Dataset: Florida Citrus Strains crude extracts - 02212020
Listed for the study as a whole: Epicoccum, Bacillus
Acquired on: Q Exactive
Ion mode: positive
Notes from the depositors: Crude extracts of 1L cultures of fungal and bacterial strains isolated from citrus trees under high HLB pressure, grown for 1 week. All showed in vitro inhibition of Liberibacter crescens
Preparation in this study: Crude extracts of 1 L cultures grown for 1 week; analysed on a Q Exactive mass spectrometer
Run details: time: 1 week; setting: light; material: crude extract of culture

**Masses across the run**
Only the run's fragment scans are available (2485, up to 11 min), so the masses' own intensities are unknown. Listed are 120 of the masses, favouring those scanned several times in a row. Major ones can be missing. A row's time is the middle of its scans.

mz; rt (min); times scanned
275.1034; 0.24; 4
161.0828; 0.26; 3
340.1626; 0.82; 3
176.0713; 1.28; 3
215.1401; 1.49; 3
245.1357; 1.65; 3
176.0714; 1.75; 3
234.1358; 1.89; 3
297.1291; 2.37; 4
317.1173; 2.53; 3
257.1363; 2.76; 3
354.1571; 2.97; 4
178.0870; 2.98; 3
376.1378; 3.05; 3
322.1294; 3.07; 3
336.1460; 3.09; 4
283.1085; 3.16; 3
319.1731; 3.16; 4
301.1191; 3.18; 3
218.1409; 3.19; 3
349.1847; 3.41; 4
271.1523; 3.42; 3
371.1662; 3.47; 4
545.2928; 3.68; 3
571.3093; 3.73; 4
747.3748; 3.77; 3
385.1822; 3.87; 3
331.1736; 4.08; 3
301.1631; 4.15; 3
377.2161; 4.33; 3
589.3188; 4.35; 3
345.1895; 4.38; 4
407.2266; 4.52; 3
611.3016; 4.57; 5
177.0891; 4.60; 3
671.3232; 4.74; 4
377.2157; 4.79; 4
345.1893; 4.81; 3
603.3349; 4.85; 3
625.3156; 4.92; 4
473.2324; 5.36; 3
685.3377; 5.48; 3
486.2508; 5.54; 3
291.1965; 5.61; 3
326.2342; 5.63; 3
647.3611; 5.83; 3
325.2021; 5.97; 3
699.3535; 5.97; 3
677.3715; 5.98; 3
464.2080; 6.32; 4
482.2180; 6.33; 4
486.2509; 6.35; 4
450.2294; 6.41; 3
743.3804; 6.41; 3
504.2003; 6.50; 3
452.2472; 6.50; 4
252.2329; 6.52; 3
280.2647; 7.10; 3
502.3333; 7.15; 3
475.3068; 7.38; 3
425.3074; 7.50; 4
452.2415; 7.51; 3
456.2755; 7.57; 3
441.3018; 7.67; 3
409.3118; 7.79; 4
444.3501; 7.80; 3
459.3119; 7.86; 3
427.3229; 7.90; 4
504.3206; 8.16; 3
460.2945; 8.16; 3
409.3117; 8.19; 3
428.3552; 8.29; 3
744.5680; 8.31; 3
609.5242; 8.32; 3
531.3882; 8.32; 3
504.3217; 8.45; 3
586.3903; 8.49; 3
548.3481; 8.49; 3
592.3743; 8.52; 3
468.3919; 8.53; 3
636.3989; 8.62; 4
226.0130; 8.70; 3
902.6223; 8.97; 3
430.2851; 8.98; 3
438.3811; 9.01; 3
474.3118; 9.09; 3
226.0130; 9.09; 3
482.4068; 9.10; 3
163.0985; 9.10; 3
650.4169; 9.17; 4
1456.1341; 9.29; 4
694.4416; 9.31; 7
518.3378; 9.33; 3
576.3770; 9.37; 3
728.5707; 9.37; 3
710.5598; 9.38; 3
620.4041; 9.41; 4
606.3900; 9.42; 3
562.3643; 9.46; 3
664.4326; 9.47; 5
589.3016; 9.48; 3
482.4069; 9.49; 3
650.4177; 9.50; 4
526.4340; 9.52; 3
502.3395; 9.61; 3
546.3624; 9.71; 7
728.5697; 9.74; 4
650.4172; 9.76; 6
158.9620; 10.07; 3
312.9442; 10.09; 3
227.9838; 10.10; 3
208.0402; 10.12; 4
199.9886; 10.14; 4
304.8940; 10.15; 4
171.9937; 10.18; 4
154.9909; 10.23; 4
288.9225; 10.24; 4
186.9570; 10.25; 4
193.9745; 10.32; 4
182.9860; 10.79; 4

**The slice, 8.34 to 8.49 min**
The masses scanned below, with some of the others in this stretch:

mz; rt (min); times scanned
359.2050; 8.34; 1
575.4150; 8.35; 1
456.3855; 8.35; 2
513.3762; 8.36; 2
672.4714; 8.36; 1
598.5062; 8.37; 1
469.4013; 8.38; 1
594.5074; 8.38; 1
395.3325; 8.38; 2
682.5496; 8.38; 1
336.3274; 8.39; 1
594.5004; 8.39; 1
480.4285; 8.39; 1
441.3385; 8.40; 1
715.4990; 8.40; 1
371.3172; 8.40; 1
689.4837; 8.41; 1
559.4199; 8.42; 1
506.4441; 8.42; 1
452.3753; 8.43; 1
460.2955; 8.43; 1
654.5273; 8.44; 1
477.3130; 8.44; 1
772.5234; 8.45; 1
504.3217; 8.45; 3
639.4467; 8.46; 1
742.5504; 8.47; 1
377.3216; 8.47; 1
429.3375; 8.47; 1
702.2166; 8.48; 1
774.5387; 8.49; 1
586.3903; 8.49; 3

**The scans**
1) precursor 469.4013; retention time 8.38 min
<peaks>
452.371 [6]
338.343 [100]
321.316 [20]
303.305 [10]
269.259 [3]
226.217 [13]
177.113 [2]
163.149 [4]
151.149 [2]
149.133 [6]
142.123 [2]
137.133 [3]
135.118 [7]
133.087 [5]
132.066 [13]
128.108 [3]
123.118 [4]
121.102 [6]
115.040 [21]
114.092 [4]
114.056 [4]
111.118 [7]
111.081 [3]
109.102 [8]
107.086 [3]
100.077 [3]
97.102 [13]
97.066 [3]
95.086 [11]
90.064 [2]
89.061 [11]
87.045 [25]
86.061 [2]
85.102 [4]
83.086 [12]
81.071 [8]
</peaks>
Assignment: Composition C27H53N2O4+; not identified further.

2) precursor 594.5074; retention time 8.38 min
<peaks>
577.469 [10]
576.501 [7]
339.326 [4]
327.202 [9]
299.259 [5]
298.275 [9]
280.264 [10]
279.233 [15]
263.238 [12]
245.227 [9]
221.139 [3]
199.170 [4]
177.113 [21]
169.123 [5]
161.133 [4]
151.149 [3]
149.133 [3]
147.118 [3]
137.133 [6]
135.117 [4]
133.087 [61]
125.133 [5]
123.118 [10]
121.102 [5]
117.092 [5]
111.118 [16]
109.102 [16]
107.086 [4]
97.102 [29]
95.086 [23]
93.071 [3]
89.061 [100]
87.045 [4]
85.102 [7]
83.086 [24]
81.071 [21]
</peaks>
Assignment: Low-mass fragments fit 133.087 C6H13O3+, 97.102 C7H13+, 95.086 C7H11+, 89.061 C4H9O2+, 83.086 C6H11+.

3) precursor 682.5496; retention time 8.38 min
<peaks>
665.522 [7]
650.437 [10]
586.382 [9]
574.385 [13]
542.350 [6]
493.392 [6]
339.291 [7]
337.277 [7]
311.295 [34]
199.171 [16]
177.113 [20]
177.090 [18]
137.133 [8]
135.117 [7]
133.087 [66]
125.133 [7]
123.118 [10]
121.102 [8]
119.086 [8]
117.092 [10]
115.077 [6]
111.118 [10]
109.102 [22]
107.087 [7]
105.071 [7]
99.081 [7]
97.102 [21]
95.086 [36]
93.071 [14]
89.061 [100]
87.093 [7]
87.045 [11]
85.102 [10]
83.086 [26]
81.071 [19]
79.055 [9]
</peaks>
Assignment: [M+NH4]+ of C36H72O10; a weak lead is CCCCCCCCC=CCCCCCCCCOCCOCCOCCOCCOCCOCCOCCOCCOCCO or something close to it.

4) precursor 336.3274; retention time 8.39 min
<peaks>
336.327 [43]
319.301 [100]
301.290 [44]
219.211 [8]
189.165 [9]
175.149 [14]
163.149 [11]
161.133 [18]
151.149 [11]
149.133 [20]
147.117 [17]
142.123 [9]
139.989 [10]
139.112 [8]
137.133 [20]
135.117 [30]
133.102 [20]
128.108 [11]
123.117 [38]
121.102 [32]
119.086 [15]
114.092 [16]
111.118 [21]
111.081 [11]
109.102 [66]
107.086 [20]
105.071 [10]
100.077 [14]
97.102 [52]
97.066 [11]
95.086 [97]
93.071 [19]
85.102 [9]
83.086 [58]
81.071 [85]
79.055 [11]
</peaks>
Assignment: C22H42NO+; most likely C22H41NO as [M+H]+. No structure assigned.

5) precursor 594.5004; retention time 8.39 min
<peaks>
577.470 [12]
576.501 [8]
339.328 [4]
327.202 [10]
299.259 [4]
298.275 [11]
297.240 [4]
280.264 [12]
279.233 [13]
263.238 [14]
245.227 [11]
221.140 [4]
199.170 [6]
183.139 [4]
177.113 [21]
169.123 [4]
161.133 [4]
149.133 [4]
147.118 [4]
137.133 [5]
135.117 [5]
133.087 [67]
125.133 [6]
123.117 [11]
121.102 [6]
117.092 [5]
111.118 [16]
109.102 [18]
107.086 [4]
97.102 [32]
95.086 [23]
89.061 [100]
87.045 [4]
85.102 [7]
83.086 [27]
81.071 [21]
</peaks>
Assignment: Low-mass fragments fit 133.087 C6H13O3+, 97.102 C7H13+, 95.086 C7H11+, 89.061 C4H9O2+, 83.086 C6H11+.

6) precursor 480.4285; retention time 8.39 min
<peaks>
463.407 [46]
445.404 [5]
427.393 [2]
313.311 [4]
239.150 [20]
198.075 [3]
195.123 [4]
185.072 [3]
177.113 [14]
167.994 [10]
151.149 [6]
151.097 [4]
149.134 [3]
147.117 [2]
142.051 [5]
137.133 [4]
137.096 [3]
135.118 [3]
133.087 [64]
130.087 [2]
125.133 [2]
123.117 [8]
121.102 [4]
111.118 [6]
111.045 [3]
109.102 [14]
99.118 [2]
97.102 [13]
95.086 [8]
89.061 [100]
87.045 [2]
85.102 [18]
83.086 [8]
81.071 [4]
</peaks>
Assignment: Fragments: 239.150 C10H23O6+, 109.102 C8H13+, 85.102 C6H13+. [M+NH4]+ of C26H54O6; a weak lead is 2-[2-[2-[2-(2-hexadecoxyethoxy)ethoxy]ethoxy]ethoxy]ethanol, CCCCCCCCCCCCCCCCOCCOCCOCCOCCOCCO or something close to it.
Ranked candidates for C26H54O6 [M+NH4]+:
2-[2-[2-[2-(2-hexadecoxyethoxy)ethoxy]ethoxy]ethoxy]ethanol, CCCCCCCCCCCCCCCCOCCOCCOCCOCCOCCO (0.34)
not listed (0.66)

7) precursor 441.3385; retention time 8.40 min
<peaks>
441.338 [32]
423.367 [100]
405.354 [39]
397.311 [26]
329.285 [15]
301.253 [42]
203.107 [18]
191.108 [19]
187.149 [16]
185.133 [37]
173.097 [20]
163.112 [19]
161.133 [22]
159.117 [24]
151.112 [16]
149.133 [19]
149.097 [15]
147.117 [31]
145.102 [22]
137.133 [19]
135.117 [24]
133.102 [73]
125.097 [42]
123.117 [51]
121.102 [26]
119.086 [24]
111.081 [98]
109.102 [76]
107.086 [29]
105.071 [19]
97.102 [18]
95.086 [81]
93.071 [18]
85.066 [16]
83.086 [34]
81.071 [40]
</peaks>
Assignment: Fragments: 111.081 C7H11O+, 95.086 C7H11+. Ion formula probably C29H45O3+.

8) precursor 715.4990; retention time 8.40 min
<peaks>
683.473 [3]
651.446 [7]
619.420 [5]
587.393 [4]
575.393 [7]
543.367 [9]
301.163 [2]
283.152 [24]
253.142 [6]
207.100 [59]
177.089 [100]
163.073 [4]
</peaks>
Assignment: Unassigned.

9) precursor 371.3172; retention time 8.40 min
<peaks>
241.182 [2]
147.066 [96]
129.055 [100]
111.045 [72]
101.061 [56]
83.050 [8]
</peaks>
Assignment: Assigned product ions: 241.182 C14H25O3+, 147.066 C6H11O4+, 129.055 C6H9O3+, 111.045 C6H7O2+, 101.061 C5H9O2+, 83.050 C5H7O+. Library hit: Di(2-ethylhexyl) adipate; C22H42O4; [M+H]+; C(OC(=O)CCCCC(=O)OCC(CC)CCCC)C(CC)CCCC.

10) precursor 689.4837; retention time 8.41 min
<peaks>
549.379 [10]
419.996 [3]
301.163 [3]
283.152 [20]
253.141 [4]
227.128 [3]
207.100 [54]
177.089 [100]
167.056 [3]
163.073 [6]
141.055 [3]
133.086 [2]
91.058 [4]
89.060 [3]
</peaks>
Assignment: Unassigned.

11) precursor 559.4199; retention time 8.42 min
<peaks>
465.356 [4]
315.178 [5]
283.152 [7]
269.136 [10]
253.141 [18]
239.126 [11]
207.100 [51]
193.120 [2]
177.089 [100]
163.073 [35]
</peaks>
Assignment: Formula candidates: C29H60NaO8+ 0.31.

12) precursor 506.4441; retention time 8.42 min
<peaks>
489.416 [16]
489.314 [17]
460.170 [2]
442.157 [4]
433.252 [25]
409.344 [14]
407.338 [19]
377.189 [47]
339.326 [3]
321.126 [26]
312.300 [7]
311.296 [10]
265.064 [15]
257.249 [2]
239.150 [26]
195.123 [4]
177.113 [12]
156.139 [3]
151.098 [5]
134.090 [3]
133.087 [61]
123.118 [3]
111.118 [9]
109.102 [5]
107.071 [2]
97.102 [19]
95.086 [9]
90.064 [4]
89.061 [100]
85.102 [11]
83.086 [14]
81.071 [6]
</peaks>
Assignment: [M+NH4]+ of C28H56O6; a weak lead is CCCCCCCCC=CCCCCCCCCOCCOCCOCCOCCOCCO or something close to it.

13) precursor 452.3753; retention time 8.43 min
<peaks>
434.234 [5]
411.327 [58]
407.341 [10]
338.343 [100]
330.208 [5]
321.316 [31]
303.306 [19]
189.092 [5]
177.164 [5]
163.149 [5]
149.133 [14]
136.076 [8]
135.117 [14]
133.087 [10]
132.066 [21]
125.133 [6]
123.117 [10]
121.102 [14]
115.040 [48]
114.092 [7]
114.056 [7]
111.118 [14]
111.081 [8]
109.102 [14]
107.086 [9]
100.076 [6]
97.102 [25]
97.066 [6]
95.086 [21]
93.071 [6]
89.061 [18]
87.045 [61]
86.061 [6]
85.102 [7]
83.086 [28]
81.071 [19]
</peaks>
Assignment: Composition C27H50NO4+; not identified further.

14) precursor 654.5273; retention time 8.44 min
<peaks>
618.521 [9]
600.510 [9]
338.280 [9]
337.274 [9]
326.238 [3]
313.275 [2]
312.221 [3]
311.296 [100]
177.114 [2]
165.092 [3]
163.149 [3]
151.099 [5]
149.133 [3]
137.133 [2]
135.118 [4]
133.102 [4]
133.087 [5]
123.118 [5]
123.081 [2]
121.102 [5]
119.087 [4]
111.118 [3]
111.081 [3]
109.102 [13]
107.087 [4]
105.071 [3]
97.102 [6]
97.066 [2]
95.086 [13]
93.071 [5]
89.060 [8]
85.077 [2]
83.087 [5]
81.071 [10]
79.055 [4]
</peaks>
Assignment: Low-mass fragments fit 109.102 C8H13+, 97.102 C7H13+, 95.086 C7H11+, 89.060 C4H9O2+, 81.071 C6H9+.

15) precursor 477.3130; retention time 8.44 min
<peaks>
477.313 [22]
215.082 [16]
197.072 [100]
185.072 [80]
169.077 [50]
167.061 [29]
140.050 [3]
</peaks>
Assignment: Composition C30H41N2O3+; not identified further.

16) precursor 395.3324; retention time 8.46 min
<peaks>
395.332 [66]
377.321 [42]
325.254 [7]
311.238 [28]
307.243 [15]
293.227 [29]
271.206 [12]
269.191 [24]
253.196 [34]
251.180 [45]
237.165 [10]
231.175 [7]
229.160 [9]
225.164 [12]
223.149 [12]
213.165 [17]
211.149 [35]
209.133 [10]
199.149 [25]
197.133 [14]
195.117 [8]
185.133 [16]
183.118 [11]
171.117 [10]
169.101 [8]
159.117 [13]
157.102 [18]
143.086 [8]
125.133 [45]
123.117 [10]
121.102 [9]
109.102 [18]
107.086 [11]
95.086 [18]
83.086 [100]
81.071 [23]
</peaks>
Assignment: Peaks explained: 377.321 C28H41+, 251.180 C19H23+, 125.133 C9H17+, 83.086 C6H11+. Composition C28H43O+; not identified further. Class: Steroids and steroid derivatives.
Ranked candidates for C28H42O [M+H]+:
CC(C)C(C)C=CC(C)C1CC=C2C3=C(CCC21C)C1(C)CCC(O)CC1=CC3 (0.20)
not listed (0.80)

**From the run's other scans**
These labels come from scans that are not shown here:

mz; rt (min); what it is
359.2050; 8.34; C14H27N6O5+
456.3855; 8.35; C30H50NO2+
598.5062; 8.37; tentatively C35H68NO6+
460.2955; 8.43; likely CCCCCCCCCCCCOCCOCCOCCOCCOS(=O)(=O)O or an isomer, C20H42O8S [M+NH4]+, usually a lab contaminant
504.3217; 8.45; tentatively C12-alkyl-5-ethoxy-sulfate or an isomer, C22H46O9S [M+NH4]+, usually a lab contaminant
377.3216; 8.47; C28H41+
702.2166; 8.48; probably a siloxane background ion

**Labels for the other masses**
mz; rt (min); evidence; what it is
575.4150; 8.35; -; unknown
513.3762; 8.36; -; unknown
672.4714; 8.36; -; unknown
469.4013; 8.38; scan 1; C27H53N2O4+
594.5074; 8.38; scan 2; unknown
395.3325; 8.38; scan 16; C28H43O+
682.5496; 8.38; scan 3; tentatively CCCCCCCCC=CCCCCCCCCOCCOCCOCCOCCOCCOCCOCCOCCOCCO or an isomer, C36H72O10 [M+NH4]+, usually a lab contaminant
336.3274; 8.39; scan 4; probably C22H41NO [M+H]+
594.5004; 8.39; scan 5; unknown
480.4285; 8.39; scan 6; tentatively 2-[2-[2-[2-(2-hexadecoxyethoxy)ethoxy]ethoxy]ethoxy]ethanol or an isomer, C26H54O6 [M+NH4]+, usually a lab contaminant
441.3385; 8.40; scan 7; tentatively C29H45O3+
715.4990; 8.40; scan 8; unknown
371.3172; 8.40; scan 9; putatively Di(2-ethylhexyl) adipate, C22H42O4 [M+H]+, usually a lab contaminant
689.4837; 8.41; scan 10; unknown
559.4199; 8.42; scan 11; unknown
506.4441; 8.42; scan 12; tentatively CCCCCCCCC=CCCCCCCCCOCCOCCOCCOCCOCCO or an isomer, C28H56O6 [M+NH4]+, usually a lab contaminant
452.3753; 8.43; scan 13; C27H50NO4+
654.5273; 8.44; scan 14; unknown
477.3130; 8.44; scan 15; C30H41N2O3+
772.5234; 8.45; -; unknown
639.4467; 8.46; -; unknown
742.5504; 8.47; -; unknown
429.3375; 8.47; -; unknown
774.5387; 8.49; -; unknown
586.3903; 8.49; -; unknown